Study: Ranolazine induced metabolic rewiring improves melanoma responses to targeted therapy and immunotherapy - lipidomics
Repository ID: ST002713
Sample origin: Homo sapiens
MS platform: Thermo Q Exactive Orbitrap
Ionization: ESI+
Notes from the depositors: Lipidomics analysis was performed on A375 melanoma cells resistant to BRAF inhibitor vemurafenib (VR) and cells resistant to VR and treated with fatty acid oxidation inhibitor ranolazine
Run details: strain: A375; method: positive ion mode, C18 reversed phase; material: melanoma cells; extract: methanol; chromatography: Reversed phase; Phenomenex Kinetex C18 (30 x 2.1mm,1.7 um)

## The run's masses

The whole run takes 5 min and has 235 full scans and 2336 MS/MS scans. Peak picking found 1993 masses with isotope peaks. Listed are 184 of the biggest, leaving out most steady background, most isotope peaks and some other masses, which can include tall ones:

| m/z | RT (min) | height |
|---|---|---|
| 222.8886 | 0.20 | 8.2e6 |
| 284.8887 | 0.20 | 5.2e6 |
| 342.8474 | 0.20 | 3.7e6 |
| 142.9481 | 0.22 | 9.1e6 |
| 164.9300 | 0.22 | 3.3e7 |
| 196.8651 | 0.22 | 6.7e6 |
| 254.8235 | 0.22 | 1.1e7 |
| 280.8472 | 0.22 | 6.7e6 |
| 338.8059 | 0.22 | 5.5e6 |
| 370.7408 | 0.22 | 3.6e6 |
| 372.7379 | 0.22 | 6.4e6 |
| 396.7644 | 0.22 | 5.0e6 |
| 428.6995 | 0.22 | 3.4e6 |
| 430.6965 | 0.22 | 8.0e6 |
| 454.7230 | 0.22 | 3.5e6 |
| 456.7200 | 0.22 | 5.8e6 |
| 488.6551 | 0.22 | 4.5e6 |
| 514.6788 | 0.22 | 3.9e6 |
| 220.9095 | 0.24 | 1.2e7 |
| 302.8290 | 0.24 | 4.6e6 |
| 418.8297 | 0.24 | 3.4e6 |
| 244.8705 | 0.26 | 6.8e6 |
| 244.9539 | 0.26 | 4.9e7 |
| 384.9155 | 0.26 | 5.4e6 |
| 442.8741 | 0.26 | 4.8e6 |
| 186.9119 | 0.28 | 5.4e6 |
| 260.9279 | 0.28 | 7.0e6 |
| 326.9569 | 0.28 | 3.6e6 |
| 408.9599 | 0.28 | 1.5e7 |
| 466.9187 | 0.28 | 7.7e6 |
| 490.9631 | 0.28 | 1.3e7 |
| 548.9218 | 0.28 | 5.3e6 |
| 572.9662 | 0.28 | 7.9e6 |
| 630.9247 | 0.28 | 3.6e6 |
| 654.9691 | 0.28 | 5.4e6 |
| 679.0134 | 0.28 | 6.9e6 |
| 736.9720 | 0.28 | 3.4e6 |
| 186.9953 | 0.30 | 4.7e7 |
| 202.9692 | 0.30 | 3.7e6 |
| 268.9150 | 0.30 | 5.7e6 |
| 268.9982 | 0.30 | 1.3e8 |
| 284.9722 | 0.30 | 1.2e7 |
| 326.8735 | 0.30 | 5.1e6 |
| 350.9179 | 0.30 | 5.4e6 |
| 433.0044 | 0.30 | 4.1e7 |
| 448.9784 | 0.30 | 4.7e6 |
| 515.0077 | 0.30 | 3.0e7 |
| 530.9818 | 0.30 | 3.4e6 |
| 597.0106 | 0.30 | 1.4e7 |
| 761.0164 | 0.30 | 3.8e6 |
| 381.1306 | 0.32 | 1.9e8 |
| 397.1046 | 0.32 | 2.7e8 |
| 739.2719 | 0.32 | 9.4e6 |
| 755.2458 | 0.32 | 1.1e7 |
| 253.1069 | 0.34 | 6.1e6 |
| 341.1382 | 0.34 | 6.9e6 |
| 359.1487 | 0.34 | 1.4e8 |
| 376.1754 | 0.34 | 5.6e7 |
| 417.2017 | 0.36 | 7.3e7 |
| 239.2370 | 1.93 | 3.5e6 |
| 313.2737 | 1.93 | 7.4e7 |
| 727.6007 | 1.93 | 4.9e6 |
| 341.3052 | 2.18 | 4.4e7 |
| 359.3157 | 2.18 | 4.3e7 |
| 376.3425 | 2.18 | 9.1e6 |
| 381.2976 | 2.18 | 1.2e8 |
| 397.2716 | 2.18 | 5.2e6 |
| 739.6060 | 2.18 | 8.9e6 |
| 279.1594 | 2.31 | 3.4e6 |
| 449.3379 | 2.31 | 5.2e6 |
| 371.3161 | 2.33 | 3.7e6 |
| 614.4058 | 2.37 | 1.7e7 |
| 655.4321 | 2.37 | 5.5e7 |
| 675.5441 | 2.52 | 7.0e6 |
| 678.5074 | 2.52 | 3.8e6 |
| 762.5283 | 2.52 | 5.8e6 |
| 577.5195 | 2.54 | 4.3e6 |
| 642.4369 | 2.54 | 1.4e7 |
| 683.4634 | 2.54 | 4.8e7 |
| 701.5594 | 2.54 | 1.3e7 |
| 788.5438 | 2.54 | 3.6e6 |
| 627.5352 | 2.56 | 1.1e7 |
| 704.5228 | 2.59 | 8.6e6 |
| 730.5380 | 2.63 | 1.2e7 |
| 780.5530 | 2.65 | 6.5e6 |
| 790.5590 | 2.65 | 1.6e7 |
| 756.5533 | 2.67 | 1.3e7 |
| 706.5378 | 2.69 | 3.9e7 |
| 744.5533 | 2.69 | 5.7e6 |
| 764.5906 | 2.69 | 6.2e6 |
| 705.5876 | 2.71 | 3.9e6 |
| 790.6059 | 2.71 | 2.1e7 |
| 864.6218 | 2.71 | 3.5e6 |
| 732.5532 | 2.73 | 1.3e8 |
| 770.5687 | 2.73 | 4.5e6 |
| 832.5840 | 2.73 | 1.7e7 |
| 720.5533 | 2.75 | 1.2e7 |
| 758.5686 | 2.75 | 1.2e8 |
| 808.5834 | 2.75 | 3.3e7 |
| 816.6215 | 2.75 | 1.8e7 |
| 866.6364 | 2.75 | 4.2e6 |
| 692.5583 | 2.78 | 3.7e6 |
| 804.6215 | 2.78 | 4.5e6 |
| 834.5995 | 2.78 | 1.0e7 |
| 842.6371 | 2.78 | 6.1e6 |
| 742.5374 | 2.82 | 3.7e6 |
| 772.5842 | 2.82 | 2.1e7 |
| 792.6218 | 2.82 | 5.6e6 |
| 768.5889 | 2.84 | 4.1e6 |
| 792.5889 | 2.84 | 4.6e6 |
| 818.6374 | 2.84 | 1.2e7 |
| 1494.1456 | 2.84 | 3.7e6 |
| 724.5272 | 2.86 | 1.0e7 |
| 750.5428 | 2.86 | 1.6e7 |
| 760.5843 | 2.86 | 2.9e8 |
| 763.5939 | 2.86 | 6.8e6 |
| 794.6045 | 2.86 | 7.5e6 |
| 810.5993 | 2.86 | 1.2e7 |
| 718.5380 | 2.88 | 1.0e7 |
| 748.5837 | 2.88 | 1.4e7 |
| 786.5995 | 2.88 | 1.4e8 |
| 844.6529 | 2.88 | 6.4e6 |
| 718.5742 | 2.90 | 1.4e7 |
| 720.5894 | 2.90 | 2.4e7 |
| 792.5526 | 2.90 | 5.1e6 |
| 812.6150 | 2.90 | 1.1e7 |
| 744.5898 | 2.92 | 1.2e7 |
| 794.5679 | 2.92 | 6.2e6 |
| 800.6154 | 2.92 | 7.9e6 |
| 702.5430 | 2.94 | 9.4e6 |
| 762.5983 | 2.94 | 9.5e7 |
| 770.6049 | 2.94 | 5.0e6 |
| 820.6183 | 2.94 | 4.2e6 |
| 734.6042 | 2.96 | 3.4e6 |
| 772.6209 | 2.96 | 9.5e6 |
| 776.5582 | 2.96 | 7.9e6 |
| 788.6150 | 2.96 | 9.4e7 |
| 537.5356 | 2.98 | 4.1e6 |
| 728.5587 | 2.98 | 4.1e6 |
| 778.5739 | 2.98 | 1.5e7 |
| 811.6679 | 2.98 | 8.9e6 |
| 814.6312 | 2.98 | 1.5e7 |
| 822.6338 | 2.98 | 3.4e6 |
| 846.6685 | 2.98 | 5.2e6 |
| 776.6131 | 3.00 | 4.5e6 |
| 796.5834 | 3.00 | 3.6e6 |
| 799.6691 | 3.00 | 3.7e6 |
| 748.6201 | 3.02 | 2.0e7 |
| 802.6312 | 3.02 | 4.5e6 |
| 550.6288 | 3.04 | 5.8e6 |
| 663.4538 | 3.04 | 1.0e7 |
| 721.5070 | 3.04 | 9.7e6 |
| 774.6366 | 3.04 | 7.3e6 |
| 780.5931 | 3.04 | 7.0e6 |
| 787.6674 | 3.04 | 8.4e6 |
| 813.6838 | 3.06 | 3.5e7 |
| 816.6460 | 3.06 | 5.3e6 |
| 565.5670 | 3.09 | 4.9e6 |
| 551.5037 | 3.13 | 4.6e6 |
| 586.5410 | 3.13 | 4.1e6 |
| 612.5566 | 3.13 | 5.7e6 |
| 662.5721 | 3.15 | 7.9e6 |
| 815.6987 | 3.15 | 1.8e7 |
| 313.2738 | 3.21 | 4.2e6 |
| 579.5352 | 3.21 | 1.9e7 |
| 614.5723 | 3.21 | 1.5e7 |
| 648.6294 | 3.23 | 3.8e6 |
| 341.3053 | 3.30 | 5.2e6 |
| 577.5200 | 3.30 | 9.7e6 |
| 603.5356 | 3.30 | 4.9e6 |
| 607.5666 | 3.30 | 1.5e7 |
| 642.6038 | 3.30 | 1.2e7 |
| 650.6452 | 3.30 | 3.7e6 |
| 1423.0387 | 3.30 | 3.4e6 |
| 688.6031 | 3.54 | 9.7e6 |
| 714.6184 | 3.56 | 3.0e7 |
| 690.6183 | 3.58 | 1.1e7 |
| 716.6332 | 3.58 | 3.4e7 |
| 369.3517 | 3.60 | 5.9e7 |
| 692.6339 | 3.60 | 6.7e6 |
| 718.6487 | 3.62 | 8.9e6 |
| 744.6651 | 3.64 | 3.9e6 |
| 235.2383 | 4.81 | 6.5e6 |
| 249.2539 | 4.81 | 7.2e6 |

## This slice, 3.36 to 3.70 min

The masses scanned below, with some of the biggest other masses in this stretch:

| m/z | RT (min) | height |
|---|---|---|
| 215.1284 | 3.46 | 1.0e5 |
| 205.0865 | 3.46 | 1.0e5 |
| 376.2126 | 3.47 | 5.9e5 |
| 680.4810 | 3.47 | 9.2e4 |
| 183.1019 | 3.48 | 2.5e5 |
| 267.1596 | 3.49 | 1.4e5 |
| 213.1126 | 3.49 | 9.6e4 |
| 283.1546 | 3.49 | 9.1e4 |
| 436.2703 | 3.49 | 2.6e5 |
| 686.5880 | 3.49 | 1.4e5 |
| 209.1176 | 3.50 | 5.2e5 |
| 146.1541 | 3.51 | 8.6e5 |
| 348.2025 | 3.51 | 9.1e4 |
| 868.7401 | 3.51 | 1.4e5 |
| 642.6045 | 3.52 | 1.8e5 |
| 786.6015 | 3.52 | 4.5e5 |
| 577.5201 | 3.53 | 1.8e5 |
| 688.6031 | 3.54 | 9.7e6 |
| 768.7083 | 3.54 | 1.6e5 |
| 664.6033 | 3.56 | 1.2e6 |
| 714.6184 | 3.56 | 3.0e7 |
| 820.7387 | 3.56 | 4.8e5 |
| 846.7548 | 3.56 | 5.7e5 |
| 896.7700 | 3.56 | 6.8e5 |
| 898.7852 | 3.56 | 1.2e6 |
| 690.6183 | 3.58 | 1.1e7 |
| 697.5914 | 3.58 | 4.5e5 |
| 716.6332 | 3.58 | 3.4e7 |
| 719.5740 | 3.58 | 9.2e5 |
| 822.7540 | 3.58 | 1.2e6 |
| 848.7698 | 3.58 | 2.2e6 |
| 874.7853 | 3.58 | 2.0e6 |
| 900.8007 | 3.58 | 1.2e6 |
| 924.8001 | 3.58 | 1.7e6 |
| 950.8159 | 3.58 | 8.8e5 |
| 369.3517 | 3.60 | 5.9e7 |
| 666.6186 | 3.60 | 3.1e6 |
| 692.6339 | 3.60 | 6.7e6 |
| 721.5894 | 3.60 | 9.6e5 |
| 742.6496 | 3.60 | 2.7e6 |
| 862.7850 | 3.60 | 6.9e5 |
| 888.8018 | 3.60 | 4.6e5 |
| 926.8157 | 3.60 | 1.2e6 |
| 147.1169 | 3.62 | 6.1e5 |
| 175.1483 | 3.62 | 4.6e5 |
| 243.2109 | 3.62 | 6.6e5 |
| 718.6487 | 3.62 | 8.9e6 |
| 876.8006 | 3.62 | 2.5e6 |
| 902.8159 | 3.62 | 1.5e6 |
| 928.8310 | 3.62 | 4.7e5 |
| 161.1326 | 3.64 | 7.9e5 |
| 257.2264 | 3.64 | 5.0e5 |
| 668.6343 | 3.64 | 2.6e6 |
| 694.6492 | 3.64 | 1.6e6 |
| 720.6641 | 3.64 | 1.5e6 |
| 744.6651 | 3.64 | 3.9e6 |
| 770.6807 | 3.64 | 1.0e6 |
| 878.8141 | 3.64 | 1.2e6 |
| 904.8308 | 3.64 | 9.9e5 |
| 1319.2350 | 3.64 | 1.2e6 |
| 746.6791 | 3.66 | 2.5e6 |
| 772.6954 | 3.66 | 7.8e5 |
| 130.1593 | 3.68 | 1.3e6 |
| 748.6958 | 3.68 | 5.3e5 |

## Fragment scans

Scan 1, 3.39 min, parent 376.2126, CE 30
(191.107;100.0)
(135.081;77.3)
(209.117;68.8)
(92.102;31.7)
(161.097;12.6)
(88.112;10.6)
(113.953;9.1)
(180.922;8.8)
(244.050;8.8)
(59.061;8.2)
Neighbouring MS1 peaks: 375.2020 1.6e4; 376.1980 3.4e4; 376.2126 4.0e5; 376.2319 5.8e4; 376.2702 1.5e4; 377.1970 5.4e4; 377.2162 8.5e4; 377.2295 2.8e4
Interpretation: Ion formula C21H30NO5+; adduct and structure open. Another ion of the same compound would help confirm this. (p = 0.98).
Peak formulas, by exact mass: 88.112: C5H14N+ | 135.081: C9H11O+ | 161.097: C11H13O+ | 191.107: C12H15O2+

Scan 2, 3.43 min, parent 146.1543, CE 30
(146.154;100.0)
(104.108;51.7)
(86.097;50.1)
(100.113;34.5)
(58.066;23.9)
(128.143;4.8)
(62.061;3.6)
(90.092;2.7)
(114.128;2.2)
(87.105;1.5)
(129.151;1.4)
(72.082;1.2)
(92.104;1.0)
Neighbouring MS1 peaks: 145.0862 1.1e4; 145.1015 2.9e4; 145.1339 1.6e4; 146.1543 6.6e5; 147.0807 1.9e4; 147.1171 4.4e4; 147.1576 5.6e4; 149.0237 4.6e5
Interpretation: C8H20NO+; most likely C8H19NO as [M+H]+. No structure assigned. (p = 0.90).
Candidates for C8H19NO [M+H]+, with the chance of each: N-ethyl-N-propylpropan-1-amine oxide, CCC[N+]([O-])(CC)CCC (0.31) | CCCC[N+](C)([O-])CCC (in silico) (0.06) | something else (0.63)
Peak formulas, by exact mass: 58.066: C3H8N+ (C5H12O lost) | 62.061: C2H8NO+ (C6H12 lost) | 86.097: C5H12N+ (C3H8O lost) | 90.092: C4H12NO+ (C4H8 lost) | 100.113: C6H14N+ (C2H6O lost) | 104.108: C5H14NO+ (C3H6 lost) | 114.128: C7H16N+ (CH4O lost) | 128.143: C8H18N+ (H2O lost) | 146.154: precursor

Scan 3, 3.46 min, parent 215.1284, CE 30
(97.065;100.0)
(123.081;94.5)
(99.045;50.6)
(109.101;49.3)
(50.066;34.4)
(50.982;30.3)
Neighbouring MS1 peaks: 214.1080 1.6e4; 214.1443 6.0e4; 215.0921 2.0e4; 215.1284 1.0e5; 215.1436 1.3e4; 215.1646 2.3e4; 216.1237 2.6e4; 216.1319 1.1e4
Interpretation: Best ion formula, uncertain: C11H19O4+. (p = 0.72).
Candidates for C11H18O4 [M+H]+, with the chance of each: COC1OC2(C)CC3CCCCC31OO2 (0.06) | 2-((1S)-1-Hydroxypentyl)-4-methoxy-2,3-dihydropyran-6-one, CCCCC(O)C1CC(OC)=CC(=O)O1 (0.04) | something else (0.90)
Peak formulas, by exact mass: 97.065: C6H9O+ | 99.045: C5H7O2+ | 109.101: C8H13+ | 123.081: C8H11O+ (C3H8O3 lost)

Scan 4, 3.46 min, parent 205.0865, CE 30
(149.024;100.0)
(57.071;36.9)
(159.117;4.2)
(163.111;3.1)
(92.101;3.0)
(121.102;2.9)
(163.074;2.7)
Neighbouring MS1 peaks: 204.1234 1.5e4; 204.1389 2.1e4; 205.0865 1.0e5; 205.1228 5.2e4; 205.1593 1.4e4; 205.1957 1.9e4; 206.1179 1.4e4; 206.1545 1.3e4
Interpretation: [M+H-H2O]+ of C12H14O4; a weak lead is Monobutyl phthalate, CCCCOC(=O)c1ccccc1C(=O)O or something close to it. (p = 0.64) Class: Benzene and substituted derivatives. The spectrum may be mixed.
Candidates for C12H14O4 [M+H-H2O]+, with the chance of each: Monobutyl phthalate, CCCCOC(=O)c1ccccc1C(=O)O (0.48) | something else (0.52)
Peak formulas, by exact mass: 57.071: C4H9+ | 149.024: C8H5O3+ (C4H8 lost)

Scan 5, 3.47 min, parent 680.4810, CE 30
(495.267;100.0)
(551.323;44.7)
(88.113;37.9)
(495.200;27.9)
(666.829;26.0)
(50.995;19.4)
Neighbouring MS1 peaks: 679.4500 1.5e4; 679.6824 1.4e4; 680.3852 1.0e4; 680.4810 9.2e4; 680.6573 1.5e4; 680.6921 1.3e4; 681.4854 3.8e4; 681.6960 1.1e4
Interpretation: Ion formula C42H67NO4P+; adduct and structure open. Another ion of the same compound would help confirm this.

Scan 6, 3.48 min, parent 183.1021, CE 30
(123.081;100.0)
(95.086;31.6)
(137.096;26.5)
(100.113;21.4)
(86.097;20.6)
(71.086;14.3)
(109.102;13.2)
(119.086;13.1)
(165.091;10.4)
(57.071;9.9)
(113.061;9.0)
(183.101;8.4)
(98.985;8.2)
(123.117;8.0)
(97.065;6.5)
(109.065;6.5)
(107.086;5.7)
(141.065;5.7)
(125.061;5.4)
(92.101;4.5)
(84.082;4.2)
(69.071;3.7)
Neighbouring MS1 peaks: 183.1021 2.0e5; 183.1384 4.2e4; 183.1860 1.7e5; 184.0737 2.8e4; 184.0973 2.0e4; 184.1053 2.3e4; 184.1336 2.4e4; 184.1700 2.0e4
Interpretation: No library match. No formula scored well. Neutral losses: C2H4O2 to 123.081. By mass alone: 125.061 C7H9O2+, 123.117 C9H15+, 123.081 C8H11O+, 119.086 C9H11+, 113.061 C6H9O2+, 109.102 C8H13+, 109.065 C7H9O+, 107.086 C8H11+, 97.065 C6H9O+, 95.086 C7H11+, 71.086 C5H11+. The spectrum may be mixed.

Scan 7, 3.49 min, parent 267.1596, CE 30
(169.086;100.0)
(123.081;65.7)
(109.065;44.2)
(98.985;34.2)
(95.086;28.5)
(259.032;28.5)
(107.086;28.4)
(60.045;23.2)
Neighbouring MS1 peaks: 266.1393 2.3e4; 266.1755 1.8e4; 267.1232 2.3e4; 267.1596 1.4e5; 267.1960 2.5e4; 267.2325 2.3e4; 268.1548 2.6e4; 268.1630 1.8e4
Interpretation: Best ion formula, uncertain: C15H23O4+. (p = 0.82).
Candidates for C15H22O4 [M+H]+, with the chance of each: Sambucinol, CC1=CC23OC4C(O)CC(C)(C4(CO)O2)C3(C)CC1 (0.12) | something else (0.88)
Peak formulas, by exact mass: 95.086: C7H11+ | 107.086: C8H11+ | 109.065: C7H9O+ | 123.081: C8H11O+ | 169.086: C9H13O3+ (C6H10O lost)

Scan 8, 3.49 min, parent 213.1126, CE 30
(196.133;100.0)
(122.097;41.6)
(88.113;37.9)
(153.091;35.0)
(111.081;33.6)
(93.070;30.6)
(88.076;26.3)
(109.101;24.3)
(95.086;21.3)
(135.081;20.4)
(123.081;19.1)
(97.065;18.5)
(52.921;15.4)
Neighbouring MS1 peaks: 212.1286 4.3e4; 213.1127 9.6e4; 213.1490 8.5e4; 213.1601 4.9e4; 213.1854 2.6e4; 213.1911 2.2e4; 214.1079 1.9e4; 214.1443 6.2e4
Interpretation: Best ion formula, uncertain: C11H17O4+. This spectrum alone may not be enough to confirm it. The spectrum may be mixed.

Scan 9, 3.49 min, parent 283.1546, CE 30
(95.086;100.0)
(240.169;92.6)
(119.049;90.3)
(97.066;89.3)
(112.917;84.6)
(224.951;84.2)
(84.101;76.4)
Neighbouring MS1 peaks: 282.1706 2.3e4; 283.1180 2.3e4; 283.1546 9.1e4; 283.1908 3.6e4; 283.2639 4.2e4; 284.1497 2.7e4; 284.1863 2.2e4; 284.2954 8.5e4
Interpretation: Best ion formula, uncertain: C15H23O5+. A better scan would help confirm this. The spectrum may be mixed.

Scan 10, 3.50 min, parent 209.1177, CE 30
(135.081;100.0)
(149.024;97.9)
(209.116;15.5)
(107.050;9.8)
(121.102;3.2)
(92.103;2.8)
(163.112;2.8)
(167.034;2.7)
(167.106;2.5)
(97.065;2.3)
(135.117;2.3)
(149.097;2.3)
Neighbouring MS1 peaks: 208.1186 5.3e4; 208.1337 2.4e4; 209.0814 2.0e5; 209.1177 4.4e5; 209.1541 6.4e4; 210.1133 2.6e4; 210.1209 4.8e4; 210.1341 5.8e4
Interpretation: Ion formula C12H17O3+; adduct and structure open. Possibly formed in the source. (p = 0.99).
Peak formulas, by exact mass: 107.050: C7H7O+ | 135.081: C9H11O+ (C3H6O2 lost) | 209.116: precursor

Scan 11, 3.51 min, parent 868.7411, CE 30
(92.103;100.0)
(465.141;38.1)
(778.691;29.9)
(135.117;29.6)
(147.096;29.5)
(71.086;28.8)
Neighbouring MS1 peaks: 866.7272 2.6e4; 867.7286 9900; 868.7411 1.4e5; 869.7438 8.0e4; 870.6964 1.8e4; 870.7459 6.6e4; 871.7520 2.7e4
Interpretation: Best ion formula, uncertain: C55H98NO6+. A better scan would help confirm this. Some main peaks are unassigned, so the spectrum may be mixed.

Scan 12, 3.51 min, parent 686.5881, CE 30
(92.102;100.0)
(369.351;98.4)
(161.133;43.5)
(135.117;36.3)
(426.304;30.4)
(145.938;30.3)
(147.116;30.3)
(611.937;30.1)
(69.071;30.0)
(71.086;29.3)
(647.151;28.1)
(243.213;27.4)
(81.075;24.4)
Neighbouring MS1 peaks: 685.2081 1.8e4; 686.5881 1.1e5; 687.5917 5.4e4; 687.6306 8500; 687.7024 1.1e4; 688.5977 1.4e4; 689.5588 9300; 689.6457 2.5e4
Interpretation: Best ion formula, uncertain: C45H77NNaO2+. Another ion of the same compound would help confirm this. Some main peaks are unassigned, so the spectrum may be mixed.

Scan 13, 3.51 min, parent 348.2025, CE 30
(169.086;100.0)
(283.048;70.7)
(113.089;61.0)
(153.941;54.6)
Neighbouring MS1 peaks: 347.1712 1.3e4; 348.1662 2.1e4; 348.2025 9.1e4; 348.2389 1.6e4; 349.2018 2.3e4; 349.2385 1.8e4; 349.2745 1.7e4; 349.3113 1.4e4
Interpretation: Best ion formula, uncertain: C16H30NO7+. Some main peaks are unassigned, so the spectrum may be mixed.

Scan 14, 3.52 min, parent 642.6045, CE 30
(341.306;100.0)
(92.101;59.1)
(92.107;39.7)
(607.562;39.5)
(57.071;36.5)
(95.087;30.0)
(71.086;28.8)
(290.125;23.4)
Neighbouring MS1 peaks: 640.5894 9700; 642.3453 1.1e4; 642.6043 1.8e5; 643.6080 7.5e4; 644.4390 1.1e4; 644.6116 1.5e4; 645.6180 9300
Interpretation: C39H80NO5+; most likely C39H76O5 as [M+NH4]+. No structure assigned. (p = 0.98).
Peak formulas, by exact mass: 57.071: C4H9+ | 71.086: C5H11+ | 95.087: C7H11+ | 341.306: C21H41O3+

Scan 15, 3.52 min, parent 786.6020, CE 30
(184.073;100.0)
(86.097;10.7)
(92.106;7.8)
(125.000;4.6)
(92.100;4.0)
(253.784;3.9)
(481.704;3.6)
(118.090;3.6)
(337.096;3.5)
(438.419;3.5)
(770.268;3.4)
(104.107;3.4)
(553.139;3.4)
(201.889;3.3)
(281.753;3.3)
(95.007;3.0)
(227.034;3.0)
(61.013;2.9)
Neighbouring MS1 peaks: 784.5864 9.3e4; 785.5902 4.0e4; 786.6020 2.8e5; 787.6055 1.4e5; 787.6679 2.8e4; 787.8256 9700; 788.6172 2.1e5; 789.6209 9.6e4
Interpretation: PC 36:2, C44H84NO8P, [M+H]+; phosphatidylcholine by its class-specific fragments. Sum composition; the individual chains are not resolved.
Peak formulas, by exact mass: 86.097: C5H12N+ | 125.000: C2H6O4P+ | 184.073: C5H15NO4P+

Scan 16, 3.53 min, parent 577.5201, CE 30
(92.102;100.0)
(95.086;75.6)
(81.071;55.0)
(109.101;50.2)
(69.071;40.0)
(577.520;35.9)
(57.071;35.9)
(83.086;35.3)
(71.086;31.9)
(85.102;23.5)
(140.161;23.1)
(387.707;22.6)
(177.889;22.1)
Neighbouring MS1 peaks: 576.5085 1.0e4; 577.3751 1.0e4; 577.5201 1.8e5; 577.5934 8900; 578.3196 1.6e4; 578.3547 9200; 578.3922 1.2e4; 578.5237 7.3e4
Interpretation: Best ion formula, uncertain: C37H69O4+. (p = 0.65).
Peak formulas, by exact mass: 57.071: C4H9+ | 69.071: C5H9+ | 71.086: C5H11+ | 81.071: C6H9+ | 83.086: C6H11+ | 85.102: C6H13+ | 95.086: C7H11+ | 109.101: C8H13+ | 577.520: precursor

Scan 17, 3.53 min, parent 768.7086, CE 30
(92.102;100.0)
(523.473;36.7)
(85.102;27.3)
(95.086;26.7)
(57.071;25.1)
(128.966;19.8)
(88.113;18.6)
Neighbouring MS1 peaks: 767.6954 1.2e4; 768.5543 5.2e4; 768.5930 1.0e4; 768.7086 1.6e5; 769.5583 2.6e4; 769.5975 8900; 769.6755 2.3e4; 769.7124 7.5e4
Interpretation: Best ion formula, uncertain: C47H94NO6+. (p = 0.82).
Peak formulas, by exact mass: 57.071: C4H9+ | 85.102: C6H13+ | 95.086: C7H11+ | 523.473: C33H63O4+

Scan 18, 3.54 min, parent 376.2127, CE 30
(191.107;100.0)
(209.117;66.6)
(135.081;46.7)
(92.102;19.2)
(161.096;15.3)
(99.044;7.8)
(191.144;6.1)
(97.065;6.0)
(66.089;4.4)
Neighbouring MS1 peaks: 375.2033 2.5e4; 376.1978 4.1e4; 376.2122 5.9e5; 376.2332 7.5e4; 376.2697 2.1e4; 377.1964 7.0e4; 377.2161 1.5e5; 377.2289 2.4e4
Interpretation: [M+NH4]+ of C21H26O5, probably Bisphenol A (2,3-dihydroxypropyl) glycidyl ether, CC(C)(c1ccc(OCC(O)CO)cc1)c1ccc(OCC2CO2)cc1. (p = 0.88).
Candidates for C21H26O5 [M+NH4]+, with the chance of each: Bisphenol A (2,3-dihydroxypropyl) glycidyl ether, CC(C)(c1ccc(OCC(O)CO)cc1)c1ccc(OCC2CO2)cc1 (0.88) | something else (0.12)
Peak formulas, by exact mass: 97.065: C6H9O+ | 99.044: C5H7O2+ | 135.081: C9H11O+ | 161.096: C11H13O+ | 191.107: C12H15O2+ (*C(C)(C)c1ccc(OCC2CO2)cc1) | 191.144: C13H19O+

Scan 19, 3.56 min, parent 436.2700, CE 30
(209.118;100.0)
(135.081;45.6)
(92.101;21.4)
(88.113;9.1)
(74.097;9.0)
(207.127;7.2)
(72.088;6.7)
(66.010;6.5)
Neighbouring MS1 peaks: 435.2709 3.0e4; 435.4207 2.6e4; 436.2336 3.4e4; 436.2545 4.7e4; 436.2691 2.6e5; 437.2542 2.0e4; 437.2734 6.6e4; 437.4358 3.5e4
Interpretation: [M+NH4]+ of C24H34O6, probably CC(C)OCC(O)COc1ccc(C(C)(C)c2ccc(OCC(O)CO)cc2)cc1. (p = 0.75). Class: Benzene and substituted derivatives.
Candidates for C24H34O6 [M+NH4]+, with the chance of each: CC(C)OCC(O)COc1ccc(C(C)(C)c2ccc(OCC(O)CO)cc2)cc1 (0.75) | something else (0.25)
Peak formulas, by exact mass: 135.081: C9H11O+ | 209.118: C12H17O3+

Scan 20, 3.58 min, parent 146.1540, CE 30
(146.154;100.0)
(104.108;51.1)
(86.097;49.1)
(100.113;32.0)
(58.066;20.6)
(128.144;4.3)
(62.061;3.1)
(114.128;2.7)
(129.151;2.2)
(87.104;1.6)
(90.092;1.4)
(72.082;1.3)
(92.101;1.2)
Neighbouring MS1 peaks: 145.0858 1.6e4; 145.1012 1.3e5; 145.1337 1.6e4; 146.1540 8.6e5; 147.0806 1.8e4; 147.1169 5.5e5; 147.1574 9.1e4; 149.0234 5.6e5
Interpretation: C8H20NO+; most likely C8H19NO as [M+H]+. No structure assigned. (p = 0.90).
Candidates for C8H19NO [M+H]+, with the chance of each: N-ethyl-N-propylpropan-1-amine oxide, CCC[N+]([O-])(CC)CCC (0.31) | CCCC[N+](C)([O-])CCC (in silico) (0.06) | something else (0.63)
Peak formulas, by exact mass: 58.066: C3H8N+ (C5H12O lost) | 62.061: C2H8NO+ (C6H12 lost) | 86.097: C5H12N+ (C3H8O lost) | 100.113: C6H14N+ (C2H6O lost) | 104.108: C5H14NO+ (C3H6 lost) | 114.128: C7H16N+ (CH4O lost) | 128.144: C8H18N+ (H2O lost) | 146.154: precursor

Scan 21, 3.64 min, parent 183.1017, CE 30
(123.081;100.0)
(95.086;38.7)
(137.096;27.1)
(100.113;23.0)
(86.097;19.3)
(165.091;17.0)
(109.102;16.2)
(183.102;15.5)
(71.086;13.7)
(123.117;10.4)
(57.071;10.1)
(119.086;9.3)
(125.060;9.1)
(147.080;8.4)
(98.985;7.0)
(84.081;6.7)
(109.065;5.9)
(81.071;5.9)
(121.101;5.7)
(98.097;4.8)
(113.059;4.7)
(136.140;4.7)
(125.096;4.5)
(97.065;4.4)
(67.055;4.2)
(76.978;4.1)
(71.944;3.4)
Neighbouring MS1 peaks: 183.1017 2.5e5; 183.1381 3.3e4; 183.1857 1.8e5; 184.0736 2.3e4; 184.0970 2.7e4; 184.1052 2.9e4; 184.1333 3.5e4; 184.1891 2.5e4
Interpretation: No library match. No formula scored well. Neutral losses: C2H4O2 to 123.081. By mass alone: 125.060 C7H9O2+, 123.081 C8H11O+, 121.101 C9H13+, 119.086 C9H11+, 109.102 C8H13+, 109.065 C7H9O+, 95.086 C7H11+, 81.071 C6H9+, 71.086 C5H11+, 57.071 C4H9+. The spectrum may be mixed.

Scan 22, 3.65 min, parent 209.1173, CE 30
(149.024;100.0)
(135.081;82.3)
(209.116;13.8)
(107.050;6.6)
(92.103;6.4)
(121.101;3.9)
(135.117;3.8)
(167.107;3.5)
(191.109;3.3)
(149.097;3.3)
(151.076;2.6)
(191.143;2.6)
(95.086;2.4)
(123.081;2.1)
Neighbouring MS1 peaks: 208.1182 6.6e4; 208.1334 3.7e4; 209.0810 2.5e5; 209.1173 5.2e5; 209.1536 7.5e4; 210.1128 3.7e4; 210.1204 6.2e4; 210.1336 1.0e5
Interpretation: Ion formula C12H17O3+; adduct and structure open. Possibly formed in the source. Some main peaks are unassigned, so the spectrum may be mixed.

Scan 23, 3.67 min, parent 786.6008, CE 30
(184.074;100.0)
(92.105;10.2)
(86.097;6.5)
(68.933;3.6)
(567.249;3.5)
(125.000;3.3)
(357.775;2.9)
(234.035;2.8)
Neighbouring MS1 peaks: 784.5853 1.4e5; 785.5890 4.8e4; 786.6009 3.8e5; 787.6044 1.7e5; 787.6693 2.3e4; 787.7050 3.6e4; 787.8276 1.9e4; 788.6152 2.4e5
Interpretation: Fragments are those of a phosphatidylcholine. Mass fits PC 36:2, C44H84NO8P, as [M+H]+.
Peak formulas, by exact mass: 86.097: C5H12N+ | 184.074: C5H15NO4P+

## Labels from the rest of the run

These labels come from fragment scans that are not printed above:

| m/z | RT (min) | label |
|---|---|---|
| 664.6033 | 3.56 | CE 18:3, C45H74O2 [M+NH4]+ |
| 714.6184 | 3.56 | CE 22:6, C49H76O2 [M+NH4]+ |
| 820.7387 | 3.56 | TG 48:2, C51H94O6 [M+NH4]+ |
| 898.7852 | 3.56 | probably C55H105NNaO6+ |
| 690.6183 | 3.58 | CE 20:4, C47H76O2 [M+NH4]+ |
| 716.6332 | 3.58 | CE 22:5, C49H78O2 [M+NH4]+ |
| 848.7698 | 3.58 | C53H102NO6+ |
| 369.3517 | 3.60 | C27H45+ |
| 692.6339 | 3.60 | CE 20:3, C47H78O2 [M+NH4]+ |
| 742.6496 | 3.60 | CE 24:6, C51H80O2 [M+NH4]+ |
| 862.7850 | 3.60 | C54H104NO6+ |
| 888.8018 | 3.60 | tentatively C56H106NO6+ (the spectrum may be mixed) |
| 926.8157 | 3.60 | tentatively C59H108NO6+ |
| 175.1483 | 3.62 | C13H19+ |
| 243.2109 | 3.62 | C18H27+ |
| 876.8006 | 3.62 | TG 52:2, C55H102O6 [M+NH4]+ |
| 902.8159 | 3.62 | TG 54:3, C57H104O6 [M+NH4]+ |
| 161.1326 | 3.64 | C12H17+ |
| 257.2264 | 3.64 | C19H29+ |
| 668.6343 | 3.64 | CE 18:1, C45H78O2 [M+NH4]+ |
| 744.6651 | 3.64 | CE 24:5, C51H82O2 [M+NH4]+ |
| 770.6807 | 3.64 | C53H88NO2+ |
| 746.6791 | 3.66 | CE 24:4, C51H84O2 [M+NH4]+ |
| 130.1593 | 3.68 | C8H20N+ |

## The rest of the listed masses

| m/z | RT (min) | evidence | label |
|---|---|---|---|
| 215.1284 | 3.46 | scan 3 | tentatively C11H19O4+ |
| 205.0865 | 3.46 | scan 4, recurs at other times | tentatively Monobutyl phthalate or an isomer, C12H14O4 [M+H-H2O]+ (the spectrum may be mixed), usually a lab contaminant (perhaps background, or a peak's tail) |
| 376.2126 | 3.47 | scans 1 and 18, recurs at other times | likely Bisphenol A (2,3-dihydroxypropyl) glycidyl ether, C21H26O5 [M+NH4]+, usually a lab contaminant (perhaps background, or a peak's tail) |
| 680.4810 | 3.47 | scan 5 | probably C42H67NO4P+ |
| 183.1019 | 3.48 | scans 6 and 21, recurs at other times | unassigned (perhaps background, or a peak's tail) |
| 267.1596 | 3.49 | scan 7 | tentatively C15H23O4+ |
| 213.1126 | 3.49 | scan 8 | tentatively C11H17O4+ (the spectrum may be mixed) |
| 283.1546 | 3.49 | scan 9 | tentatively C15H23O5+ (the spectrum may be mixed) |
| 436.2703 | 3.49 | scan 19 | likely CC(C)OCC(O)COc1ccc(C(C)(C)c2ccc(OCC(O)CO)cc2)cc1, C24H34O6 [M+NH4]+, usually a lab contaminant |
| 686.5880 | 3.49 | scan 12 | tentatively C45H77NNaO2+ (the spectrum may be mixed) |
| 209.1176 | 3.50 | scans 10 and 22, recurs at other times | C12H17O3+ (perhaps background, or a peak's tail) |
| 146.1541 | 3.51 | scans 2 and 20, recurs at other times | probably C8H19NO [M+H]+ (perhaps background, or a peak's tail) |
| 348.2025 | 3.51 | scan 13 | tentatively C16H30NO7+ (the spectrum may be mixed) |
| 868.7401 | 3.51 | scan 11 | tentatively C55H98NO6+ (the spectrum may be mixed) |
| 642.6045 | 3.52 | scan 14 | probably C39H76O5 [M+NH4]+ |
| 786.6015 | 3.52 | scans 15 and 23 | PC 36:2, C44H84NO8P [M+H]+ |
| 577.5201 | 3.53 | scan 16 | tentatively C37H69O4+ |
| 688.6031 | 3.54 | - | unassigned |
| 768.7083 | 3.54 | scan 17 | tentatively C47H94NO6+ |
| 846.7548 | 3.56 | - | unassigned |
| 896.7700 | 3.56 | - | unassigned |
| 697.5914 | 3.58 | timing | probably [M+H]+ of the molecule that gives 714.6184 (CE 22:6) |
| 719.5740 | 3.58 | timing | probably [M+Na]+ of the molecule that gives 714.6184 (CE 22:6) |
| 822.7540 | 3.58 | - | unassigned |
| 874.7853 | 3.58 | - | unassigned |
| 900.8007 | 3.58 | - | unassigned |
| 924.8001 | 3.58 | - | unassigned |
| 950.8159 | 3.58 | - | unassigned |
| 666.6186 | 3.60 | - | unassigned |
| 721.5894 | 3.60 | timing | probably [M+Na]+ of the molecule that gives 716.6332 (CE 22:5) |
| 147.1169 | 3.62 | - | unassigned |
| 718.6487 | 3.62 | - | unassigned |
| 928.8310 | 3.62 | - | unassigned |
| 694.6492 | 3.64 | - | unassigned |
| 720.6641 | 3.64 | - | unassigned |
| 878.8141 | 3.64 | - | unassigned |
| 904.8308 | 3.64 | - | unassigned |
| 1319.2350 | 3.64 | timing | probably [2M+NH4]+ of the molecule that gives 668.6343 (CE 18:1) |
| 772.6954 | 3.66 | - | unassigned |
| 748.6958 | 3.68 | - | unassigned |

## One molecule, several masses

- At 3.56 min, 3 masses probably come from one molecule, CE 22:6 (C49H76O2): 714.6184 [M+NH4]+, 697.5914 [M+H]+ and 719.5740 [M+Na]+.
- At 3.58 min, 2 masses probably come from one molecule, CE 22:5 (C49H78O2): 716.6332 [M+NH4]+ and 721.5894 [M+Na]+.
- At 3.64 min, 2 masses probably come from one molecule, CE 18:1 (C45H78O2): 668.6343 [M+NH4]+ and 1319.2350 [2M+NH4]+.